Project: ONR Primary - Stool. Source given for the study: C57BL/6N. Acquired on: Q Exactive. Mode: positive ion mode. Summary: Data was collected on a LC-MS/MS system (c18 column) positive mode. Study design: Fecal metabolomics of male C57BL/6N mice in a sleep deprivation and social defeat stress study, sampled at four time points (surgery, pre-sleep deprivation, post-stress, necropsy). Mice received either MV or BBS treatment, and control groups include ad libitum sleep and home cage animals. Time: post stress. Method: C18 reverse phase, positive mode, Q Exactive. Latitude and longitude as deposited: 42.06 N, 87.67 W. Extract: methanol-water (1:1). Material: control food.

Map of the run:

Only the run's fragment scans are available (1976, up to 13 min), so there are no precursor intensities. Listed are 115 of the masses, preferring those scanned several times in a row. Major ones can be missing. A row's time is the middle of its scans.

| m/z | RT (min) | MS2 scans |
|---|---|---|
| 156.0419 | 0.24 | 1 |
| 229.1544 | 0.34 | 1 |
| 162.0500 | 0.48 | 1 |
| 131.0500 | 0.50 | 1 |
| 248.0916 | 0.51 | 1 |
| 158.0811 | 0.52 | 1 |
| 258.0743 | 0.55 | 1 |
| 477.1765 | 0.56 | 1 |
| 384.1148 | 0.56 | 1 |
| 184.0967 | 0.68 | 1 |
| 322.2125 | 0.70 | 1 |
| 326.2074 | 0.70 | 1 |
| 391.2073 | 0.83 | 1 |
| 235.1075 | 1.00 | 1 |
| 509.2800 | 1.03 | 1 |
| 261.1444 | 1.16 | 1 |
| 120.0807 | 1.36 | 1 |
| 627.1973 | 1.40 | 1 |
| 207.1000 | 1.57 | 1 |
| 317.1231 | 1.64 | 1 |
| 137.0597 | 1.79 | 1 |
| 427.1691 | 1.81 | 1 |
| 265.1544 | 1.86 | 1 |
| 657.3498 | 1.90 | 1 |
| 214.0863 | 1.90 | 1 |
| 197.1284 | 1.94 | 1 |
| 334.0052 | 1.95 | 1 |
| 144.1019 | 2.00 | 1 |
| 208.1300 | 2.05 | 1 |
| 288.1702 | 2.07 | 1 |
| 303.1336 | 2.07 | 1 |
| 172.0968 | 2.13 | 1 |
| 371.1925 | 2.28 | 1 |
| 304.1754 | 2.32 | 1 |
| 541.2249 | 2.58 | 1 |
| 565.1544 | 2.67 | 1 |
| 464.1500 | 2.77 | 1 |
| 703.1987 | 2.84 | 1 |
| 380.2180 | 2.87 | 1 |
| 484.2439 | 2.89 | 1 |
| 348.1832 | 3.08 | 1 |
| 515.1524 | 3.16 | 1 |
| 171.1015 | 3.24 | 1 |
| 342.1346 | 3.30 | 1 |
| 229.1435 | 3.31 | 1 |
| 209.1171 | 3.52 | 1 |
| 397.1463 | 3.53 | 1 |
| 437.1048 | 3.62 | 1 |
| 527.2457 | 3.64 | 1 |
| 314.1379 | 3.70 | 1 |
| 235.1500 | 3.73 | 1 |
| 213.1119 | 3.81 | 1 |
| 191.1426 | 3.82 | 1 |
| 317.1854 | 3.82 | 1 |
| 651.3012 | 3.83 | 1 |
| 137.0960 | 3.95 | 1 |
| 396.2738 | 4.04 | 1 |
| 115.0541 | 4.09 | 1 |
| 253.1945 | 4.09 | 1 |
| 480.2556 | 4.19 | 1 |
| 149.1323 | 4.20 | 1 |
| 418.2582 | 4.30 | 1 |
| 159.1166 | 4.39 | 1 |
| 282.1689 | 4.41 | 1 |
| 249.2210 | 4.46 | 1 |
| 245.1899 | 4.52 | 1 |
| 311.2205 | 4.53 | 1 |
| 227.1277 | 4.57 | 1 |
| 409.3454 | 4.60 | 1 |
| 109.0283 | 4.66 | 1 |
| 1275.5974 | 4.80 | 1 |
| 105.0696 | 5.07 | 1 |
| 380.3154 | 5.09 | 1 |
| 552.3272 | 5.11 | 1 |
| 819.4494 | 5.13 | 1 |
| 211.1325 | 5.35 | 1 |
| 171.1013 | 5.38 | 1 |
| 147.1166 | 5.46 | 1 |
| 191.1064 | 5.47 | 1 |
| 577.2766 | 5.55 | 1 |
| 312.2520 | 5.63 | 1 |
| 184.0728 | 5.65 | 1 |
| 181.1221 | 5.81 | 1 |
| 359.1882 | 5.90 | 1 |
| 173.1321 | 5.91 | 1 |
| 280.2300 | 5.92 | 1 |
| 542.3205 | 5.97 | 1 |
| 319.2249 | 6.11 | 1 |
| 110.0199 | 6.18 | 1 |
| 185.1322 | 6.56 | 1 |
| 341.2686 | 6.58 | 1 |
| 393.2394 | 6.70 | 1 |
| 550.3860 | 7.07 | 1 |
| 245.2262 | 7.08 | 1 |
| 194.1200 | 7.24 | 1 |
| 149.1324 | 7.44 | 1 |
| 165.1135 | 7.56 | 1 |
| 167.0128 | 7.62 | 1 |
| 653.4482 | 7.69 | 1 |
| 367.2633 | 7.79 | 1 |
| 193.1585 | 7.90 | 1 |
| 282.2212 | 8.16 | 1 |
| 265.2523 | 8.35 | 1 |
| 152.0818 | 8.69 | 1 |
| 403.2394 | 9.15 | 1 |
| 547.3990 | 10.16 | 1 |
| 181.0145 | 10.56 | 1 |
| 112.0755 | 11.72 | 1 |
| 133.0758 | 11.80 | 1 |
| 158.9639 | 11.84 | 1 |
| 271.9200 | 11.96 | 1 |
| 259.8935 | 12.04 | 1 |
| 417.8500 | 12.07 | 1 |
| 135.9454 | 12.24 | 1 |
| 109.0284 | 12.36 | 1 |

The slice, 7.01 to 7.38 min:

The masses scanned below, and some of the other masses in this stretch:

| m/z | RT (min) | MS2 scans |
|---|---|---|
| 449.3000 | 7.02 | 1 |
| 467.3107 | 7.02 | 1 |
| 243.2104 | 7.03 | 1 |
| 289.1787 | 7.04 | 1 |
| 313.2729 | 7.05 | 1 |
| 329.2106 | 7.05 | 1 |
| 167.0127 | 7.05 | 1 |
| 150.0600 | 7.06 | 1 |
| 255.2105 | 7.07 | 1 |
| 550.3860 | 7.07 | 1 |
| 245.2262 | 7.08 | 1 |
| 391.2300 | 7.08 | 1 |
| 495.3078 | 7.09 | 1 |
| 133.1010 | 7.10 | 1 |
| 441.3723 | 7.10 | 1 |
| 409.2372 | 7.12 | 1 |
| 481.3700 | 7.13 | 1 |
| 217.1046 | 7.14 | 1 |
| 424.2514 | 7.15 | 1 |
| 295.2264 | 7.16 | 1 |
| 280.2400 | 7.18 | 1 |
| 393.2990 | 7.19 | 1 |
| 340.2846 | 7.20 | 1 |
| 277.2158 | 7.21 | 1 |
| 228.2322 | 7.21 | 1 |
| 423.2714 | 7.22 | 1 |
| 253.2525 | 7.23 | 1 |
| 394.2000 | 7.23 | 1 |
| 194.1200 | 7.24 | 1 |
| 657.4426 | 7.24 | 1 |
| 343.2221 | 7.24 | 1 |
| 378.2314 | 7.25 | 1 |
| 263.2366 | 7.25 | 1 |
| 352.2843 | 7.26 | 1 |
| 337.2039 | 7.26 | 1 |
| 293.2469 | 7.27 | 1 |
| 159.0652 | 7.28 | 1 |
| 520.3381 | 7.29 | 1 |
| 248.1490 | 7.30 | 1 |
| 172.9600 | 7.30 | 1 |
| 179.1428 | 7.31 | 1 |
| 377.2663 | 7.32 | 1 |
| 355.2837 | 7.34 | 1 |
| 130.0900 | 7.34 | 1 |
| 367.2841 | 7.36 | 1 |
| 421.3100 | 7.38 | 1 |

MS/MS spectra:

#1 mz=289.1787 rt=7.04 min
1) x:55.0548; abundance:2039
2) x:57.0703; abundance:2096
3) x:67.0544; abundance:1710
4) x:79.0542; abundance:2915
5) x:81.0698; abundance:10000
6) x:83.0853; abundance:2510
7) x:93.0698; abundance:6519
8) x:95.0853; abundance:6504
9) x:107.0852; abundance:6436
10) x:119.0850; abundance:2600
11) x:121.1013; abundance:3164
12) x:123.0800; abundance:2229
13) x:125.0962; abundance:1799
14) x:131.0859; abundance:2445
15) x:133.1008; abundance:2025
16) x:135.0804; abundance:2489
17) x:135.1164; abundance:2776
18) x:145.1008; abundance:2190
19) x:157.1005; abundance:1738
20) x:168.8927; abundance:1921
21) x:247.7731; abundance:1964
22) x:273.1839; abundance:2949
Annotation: C18H25O3+; most likely C18H24O3 as [M+H]+. No structure assigned. A better scan would help confirm this.
Peak formulas, by exact mass:
  55.0548 C4H7+
  57.0703 C4H9+
  67.0544 C5H7+
  79.0542 C6H7+
  81.0698 C6H9+
  83.0853 C6H11+
  93.0698 C7H9+
  95.0853 C7H11+
  107.0852 C8H11+
  119.0850 C9H11+
  121.1013 C9H13+
  123.0800 C8H11O+
  125.0962 C8H13O+
  131.0859 C10H11+
  133.1008 C10H13+
  135.0804 C9H11O+
  135.1164 C10H15+
  145.1008 C11H13+
  157.1005 C12H13+

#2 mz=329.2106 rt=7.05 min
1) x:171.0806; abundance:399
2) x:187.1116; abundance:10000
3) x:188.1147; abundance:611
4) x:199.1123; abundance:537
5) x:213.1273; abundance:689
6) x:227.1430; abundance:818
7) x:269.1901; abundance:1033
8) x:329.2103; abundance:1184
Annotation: The ion is C21H29O3+. Class: Prenol lipids.
Peak formulas, by exact mass:
  187.1116 C13H15O+
  199.1123 C14H15O+
  213.1273 C15H17O+
  227.1430 C16H19O+
  269.1901 C19H25O+ loss of C2H4O2
  329.2103 C21H29O3+ (precursor)

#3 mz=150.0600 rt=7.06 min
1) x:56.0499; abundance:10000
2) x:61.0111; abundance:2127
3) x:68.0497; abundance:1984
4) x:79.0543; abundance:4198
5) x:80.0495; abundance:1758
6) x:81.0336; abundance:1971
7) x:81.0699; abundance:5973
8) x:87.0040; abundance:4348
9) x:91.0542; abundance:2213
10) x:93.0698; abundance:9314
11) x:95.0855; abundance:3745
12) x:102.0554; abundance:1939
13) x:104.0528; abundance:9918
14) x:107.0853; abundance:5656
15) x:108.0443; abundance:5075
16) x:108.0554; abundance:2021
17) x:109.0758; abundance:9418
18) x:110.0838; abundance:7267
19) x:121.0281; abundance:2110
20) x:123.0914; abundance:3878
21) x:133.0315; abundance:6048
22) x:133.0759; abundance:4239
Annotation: C5H12NO2S+; most likely C5H11NO2S as [M+H]+. No structure assigned.

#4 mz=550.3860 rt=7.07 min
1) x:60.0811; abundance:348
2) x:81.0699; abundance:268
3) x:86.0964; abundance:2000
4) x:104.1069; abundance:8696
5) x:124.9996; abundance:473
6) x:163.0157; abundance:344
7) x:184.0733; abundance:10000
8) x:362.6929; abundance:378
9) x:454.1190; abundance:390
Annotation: Level 3: LPC 20:1 | C28H56NO7P | [M+H]+.
Peak formulas, by exact mass:
  86.0964 C5H12N+
  104.1069 C5H14NO+
  124.9996 C2H6O4P+
  184.0733 C5H15NO4P+

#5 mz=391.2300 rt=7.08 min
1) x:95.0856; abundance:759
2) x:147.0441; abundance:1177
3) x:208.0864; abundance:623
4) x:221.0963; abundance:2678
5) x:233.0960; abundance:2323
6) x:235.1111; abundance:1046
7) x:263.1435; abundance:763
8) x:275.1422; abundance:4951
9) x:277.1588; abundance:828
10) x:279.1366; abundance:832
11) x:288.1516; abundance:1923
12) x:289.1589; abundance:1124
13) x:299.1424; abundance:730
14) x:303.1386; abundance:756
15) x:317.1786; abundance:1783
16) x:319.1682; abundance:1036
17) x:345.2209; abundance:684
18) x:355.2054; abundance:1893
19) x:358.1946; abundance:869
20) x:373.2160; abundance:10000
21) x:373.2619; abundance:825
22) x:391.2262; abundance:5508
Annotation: By mass alone: 95.0856 C7H11+.

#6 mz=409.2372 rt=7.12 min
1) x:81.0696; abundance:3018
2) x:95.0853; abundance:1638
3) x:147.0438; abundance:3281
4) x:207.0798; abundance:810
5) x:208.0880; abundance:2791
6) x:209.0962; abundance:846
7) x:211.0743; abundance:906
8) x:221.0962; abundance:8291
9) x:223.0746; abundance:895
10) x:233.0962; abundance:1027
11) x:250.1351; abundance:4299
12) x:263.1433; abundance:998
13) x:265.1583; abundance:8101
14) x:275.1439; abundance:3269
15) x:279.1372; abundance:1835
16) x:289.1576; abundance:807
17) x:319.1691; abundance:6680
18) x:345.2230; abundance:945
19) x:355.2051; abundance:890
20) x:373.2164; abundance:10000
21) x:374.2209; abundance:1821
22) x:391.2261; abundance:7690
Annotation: Tentative composition C26H33O4+.
Peak formulas, by exact mass:
  81.0696 C6H9+
  95.0853 C7H11+
  147.0438 C9H7O2+
  207.0798 C15H11O+
  208.0880 C15H12O+•
  209.0962 C15H13O+
  211.0743 C14H11O2+
  221.0962 C16H13O+
  223.0746 C15H11O2+
  233.0962 C17H13O+
  250.1351 C18H18O+•
  263.1433 C19H19O+
  265.1583 C19H21O+
  275.1439 C20H19O+
  279.1372 C19H19O2+
  289.1576 C21H21O+
  319.1691 C22H23O2+ loss of C4H10O2
  355.2051 C26H27O+ loss of 3 H2O
  373.2164 C26H29O2+ loss of 2 H2O
  391.2261 C26H31O3+ loss of H2O

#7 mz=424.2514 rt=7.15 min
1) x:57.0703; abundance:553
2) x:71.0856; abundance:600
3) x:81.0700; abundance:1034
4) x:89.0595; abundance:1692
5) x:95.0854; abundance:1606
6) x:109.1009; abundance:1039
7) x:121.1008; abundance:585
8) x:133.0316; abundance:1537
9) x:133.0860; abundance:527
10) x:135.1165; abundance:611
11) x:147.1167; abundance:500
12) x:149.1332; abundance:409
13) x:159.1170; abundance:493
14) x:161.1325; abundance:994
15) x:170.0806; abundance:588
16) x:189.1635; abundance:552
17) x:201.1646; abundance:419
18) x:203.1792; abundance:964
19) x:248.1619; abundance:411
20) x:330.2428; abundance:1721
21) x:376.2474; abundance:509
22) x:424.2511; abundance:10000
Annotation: The ion is C23H38NO4S+.
Peak formulas, by exact mass:
  57.0703 C4H9+
  71.0856 C5H11+
  81.0700 C6H9+
  95.0854 C7H11+
  109.1009 C8H13+
  121.1008 C9H13+
  133.0316 C5H9O2S+
  135.1165 C10H15+
  147.1167 C11H15+
  149.1332 C11H17+
  159.1170 C12H15+
  161.1325 C12H17+
  170.0806 C8H12NO3+
  189.1635 C14H21+
  201.1646 C15H21+
  203.1792 C15H23+
  330.2428 C21H32NO2+ loss of C2H6O2S
  376.2474 C22H34NO4+ loss of CH4S
  424.2511 C23H38NO4S+ (precursor)

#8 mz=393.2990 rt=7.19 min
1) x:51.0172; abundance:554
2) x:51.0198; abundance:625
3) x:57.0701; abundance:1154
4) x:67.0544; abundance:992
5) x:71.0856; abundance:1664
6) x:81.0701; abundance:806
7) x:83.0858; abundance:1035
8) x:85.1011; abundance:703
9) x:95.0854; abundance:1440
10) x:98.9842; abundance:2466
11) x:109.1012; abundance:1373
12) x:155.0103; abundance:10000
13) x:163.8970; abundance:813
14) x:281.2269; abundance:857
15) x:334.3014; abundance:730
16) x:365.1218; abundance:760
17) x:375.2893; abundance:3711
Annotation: The ion is C24H41O4+. A better scan would help confirm this. Much of the strong signal is not assigned to this ion.

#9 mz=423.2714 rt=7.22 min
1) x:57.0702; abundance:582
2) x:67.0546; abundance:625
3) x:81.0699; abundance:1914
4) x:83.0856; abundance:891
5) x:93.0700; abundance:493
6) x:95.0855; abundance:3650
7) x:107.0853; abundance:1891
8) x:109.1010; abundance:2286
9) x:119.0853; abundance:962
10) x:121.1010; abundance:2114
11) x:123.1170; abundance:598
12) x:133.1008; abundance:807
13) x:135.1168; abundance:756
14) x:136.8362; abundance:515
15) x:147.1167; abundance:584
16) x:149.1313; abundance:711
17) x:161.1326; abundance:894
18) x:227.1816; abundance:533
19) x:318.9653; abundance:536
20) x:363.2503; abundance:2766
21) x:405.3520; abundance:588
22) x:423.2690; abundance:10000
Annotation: C22H40NaO6+; most likely C22H40O6 as [M+Na]+. No structure assigned.
Peak formulas, by exact mass:
  57.0702 C4H9+
  67.0546 C5H7+
  81.0699 C6H9+
  83.0856 C6H11+
  93.0700 C7H9+
  95.0855 C7H11+
  107.0853 C8H11+
  109.1010 C8H13+
  119.0853 C9H11+
  121.1010 C9H13+
  123.1170 C9H15+
  133.1008 C10H13+
  135.1168 C10H15+
  147.1167 C11H15+
  161.1326 C12H17+
  363.2503 C20H36NaO4+ loss of C2H4O2
  423.2690 C22H40NaO6+ (precursor)

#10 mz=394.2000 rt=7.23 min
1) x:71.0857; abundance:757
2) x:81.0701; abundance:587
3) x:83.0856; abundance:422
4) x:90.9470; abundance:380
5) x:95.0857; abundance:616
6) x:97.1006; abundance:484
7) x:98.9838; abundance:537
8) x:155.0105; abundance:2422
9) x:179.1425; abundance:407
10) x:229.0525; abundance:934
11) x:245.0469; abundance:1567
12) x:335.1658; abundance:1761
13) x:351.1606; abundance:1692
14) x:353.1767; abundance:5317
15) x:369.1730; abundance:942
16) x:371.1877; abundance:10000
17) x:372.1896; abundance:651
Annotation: By mass alone: 95.0857 C7H11+, 81.0701 C6H9+, 71.0857 C5H11+.

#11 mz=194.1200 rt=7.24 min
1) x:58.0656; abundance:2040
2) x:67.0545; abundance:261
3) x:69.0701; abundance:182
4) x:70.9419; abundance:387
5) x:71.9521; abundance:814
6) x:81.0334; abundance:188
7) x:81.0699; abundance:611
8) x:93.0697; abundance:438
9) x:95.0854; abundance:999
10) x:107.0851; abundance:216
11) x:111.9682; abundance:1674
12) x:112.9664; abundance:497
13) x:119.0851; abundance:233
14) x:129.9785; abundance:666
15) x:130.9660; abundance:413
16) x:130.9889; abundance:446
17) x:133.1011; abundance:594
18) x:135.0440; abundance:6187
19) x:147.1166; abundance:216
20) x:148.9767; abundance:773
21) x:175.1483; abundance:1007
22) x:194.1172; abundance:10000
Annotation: C11H16NO2+; most likely C11H15NO2 as [M+H]+. No structure assigned.
Peak formulas, by exact mass:
  58.0656 C3H8N+
  67.0545 C5H7+
  81.0699 C6H9+
  93.0697 C7H9+
  95.0854 C7H11+ loss of C4H5NO2
  133.1011 C10H13+ loss of CH3NO2
  135.0440 C8H7O2+ loss of C3H9N
  194.1172 C11H16NO2+ (precursor)

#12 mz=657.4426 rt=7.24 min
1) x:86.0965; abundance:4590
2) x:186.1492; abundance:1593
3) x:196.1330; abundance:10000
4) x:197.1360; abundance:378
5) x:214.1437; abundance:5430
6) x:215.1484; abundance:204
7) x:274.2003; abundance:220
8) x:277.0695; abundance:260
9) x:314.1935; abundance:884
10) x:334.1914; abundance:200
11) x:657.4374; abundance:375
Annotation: Enniatin B, C33H57N3O9, [M+NH4]+, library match (level 2). SMILES CC(C)C1OC(=O)C(C(C)C)N(C)C(=O)C(C(C)C)OC(=O)C(C(C)C)N(C)C(=O)C(C(C)C)OC(=O)C(C(C)C)N(C)C1=O. Compound class: Organic acids and derivatives > Peptidomimetics.
Peak formulas, by exact mass:
  86.0965 C5H12N+
  186.1492 C10H20NO2+
  196.1330 C11H18NO2+
  214.1437 C11H20NO3+
  657.4374 C33H61N4O9+ (precursor)

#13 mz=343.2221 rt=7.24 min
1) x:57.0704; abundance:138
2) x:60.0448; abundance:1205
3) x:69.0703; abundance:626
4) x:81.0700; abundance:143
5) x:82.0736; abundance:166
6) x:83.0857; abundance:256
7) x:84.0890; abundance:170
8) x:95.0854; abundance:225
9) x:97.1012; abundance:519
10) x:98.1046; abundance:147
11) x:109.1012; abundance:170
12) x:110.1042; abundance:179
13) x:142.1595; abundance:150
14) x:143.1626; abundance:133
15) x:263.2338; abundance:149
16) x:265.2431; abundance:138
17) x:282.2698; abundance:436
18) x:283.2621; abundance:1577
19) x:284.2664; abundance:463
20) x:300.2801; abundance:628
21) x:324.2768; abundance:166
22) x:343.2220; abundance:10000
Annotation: By mass alone: 142.1595 C9H20N+, 109.1012 C8H13+, 97.1012 C7H13+, 95.0854 C7H11+, 83.0857 C6H11+, 81.0700 C6H9+, 69.0703 C5H9+, 60.0448 C2H6NO+, 57.0704 C4H9+.

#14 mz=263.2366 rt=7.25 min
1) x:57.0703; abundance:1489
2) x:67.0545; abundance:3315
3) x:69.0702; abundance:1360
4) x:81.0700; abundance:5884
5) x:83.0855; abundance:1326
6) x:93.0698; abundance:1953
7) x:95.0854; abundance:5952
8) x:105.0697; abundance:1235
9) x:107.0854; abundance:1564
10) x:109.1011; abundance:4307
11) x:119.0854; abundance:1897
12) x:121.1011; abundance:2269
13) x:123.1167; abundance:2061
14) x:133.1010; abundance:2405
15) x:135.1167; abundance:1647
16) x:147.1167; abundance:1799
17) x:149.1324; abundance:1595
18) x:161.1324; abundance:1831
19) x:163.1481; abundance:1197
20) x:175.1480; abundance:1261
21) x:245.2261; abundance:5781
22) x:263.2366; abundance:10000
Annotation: The ion is C18H31O+. Class: Fatty Acyls.
Peak formulas, by exact mass:
  57.0703 C4H9+
  67.0545 C5H7+
  69.0702 C5H9+
  81.0700 C6H9+
  83.0855 C6H11+
  93.0698 C7H9+
  95.0854 C7H11+
  105.0697 C8H9+
  107.0854 C8H11+
  109.1011 C8H13+
  119.0854 C9H11+
  121.1011 C9H13+
  123.1167 C9H15+
  133.1010 C10H13+
  135.1167 C10H15+
  147.1167 C11H15+
  149.1324 C11H17+
  161.1324 C12H17+
  163.1481 C12H19+
  175.1480 C13H19+ loss of C5H12O
  245.2261 C18H29+ loss of H2O
  263.2366 C18H31O+ (precursor)

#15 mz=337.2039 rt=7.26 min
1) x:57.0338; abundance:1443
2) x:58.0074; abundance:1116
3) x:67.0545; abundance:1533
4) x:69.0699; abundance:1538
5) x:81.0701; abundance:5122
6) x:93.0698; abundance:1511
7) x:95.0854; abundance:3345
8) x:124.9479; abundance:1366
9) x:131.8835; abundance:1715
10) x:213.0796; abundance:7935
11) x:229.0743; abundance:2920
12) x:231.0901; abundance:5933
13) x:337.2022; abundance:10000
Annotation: By mass alone: 95.0854 C7H11+, 93.0698 C7H9+, 81.0701 C6H9+, 69.0699 C5H9+, 67.0545 C5H7+, 57.0338 C3H5O+.

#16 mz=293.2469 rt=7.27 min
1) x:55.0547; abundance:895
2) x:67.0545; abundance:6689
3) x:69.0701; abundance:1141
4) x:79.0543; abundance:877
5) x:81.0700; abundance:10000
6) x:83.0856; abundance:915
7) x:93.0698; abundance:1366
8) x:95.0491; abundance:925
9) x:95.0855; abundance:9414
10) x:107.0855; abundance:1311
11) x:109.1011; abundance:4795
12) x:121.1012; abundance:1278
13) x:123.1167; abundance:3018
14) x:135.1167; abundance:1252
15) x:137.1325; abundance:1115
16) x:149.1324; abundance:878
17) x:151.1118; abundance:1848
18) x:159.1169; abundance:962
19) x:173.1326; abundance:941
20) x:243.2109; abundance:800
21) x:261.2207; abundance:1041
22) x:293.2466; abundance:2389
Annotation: Tentatively the lipid FA 18:3 methyl ester (C19H32O2, [M+H]+).
Peak formulas, by exact mass:
  55.0547 C4H7+
  67.0545 C5H7+
  69.0701 C5H9+
  79.0543 C6H7+
  81.0700 C6H9+
  83.0856 C6H11+
  93.0698 C7H9+
  95.0491 C6H7O+
  95.0855 C7H11+
  107.0855 C8H11+
  109.1011 C8H13+
  121.1012 C9H13+
  123.1167 C9H15+
  135.1167 C10H15+
  137.1325 C10H17+
  149.1324 C11H17+
  151.1118 C10H15O+
  159.1169 C12H15+
  243.2109 C18H27+
  261.2207 C18H29O+ loss of CH4O
  293.2466 C19H33O2+ (precursor)

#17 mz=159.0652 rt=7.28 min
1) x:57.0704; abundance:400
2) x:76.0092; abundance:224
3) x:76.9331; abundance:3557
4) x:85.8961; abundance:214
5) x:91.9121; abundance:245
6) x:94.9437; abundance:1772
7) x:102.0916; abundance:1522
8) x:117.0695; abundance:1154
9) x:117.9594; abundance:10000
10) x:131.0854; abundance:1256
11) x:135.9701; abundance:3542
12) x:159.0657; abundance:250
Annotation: Reads as inorganic or metal-containing ion.

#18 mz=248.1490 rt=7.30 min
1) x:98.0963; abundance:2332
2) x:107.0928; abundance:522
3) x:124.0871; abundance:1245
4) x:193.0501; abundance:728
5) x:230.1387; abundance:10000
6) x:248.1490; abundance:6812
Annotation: C11H22NO5+; most likely C11H21NO5 as [M+H]+. No structure assigned. A better scan would help confirm this.
Peak formulas, by exact mass:
  98.0963 C6H12N+
  230.1387 C11H20NO4+ loss of H2O
  248.1490 C11H22NO5+ (precursor)

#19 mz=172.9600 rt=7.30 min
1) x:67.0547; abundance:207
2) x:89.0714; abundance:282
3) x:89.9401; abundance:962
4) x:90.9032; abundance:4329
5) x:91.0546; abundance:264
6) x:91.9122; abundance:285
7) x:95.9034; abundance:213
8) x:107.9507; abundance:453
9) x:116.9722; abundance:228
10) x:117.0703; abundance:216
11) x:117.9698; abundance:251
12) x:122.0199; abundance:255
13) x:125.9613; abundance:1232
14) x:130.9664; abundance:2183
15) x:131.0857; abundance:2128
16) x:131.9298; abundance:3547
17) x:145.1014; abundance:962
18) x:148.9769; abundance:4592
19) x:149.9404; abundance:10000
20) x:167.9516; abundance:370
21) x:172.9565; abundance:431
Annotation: Reads as inorganic or metal-containing ion.

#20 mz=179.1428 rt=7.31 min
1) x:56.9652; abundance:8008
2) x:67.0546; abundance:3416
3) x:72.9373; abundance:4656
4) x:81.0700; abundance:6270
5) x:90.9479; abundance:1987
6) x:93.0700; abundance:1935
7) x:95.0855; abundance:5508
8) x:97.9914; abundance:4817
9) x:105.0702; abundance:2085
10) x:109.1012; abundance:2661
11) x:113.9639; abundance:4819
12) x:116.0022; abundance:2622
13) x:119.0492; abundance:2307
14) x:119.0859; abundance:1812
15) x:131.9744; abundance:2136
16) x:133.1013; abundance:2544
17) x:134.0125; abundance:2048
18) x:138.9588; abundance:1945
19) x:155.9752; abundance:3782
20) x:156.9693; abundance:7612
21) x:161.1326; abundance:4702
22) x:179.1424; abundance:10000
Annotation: The ion is C12H19O+.

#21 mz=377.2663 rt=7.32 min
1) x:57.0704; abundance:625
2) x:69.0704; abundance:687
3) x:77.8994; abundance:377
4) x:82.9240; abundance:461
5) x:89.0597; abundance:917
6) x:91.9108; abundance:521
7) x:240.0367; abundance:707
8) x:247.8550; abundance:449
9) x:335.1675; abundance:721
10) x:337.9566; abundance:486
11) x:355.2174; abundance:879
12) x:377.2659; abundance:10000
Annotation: The ion is C21H38NaO4+. This ion alone may not settle the call.

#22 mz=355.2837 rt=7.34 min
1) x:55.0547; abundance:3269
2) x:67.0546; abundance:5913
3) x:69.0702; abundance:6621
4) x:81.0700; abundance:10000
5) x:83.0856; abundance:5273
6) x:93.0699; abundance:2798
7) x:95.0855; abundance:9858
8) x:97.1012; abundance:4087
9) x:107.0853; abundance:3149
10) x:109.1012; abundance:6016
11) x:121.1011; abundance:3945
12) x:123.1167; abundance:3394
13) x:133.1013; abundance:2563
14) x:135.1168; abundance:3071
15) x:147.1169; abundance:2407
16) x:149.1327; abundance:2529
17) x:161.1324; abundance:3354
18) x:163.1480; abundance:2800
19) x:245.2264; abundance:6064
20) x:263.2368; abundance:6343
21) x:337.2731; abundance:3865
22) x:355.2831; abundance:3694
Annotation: C21H39O4+; most likely C21H38O4 as [M+H]+. No structure assigned.
Peak formulas, by exact mass:
  55.0547 C4H7+
  67.0546 C5H7+
  69.0702 C5H9+
  81.0700 C6H9+
  83.0856 C6H11+
  93.0699 C7H9+
  95.0855 C7H11+
  97.1012 C7H13+
  107.0853 C8H11+
  109.1012 C8H13+
  121.1011 C9H13+
  123.1167 C9H15+
  133.1013 C10H13+
  135.1168 C10H15+
  147.1169 C11H15+
  149.1327 C11H17+
  161.1324 C12H17+
  163.1480 C12H19+
  245.2264 C18H29+
  263.2368 C18H31O+ loss of C3H8O3
  337.2731 C21H37O3+ loss of H2O
  355.2831 C21H39O4+ (precursor)

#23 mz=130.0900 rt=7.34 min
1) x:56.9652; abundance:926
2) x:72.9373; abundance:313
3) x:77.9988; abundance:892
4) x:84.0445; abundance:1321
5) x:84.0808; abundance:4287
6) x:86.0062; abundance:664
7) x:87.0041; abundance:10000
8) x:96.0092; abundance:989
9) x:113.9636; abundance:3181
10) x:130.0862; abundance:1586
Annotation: No confident match or formula.

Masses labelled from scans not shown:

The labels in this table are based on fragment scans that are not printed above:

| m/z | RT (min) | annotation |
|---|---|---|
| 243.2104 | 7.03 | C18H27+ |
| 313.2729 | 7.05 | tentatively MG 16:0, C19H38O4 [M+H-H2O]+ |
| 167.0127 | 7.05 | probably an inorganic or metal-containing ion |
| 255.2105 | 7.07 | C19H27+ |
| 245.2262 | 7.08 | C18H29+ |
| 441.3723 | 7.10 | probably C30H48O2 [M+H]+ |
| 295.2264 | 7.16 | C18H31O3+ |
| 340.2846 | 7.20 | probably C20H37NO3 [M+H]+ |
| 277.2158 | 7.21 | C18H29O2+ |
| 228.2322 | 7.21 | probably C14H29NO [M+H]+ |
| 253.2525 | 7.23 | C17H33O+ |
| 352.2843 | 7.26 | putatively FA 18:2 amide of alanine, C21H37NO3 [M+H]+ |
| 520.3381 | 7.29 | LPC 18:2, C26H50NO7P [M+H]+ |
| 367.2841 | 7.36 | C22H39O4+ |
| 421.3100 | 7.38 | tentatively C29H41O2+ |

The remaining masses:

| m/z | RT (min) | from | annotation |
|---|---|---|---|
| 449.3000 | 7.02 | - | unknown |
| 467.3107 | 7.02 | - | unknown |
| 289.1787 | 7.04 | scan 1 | probably C18H24O3 [M+H]+ |
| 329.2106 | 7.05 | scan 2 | C21H29O3+ |
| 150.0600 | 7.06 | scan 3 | probably C5H11NO2S [M+H]+ |
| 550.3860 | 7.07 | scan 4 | LPC 20:1, C28H56NO7P [M+H]+ |
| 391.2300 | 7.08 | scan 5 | unknown |
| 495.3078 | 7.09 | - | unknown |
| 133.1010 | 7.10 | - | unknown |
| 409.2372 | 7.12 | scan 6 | tentatively C26H33O4+ |
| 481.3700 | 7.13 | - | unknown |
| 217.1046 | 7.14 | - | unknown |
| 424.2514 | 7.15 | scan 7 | C23H38NO4S+ |
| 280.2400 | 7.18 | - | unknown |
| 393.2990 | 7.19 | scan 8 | probably C24H41O4+ (the spectrum may be mixed) |
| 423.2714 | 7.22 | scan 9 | probably C22H40O6 [M+Na]+ |
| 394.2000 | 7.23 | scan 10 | unknown |
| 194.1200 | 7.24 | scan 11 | probably C11H15NO2 [M+H]+ |
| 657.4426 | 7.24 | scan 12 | putatively Enniatin B, C33H57N3O9 [M+NH4]+ |
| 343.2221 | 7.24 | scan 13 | unknown |
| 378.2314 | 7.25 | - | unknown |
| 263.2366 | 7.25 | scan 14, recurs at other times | C18H31O+ (perhaps background, or a peak's tail) |
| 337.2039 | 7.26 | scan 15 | unknown |
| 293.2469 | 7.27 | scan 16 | tentatively FA 18:3 methyl ester, C19H32O2 [M+H]+ |
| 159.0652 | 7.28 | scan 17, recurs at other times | probably an inorganic or metal-containing ion (perhaps background, or a peak's tail) |
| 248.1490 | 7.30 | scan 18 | probably C11H21NO5 [M+H]+ |
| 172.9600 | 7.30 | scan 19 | probably an inorganic or metal-containing ion |
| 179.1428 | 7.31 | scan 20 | probably C12H19O+ |
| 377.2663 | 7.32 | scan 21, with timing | probably [M+Na]+ of the molecule that gives 355.2837 (C21H38O4) |
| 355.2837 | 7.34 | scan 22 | probably C21H38O4 [M+H]+ |
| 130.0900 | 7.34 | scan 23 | unknown |

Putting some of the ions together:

- At 7.34 min, 2 masses probably come from one molecule, C21H38O4: 355.2837 [M+H]+ and 377.2663 [M+Na]+.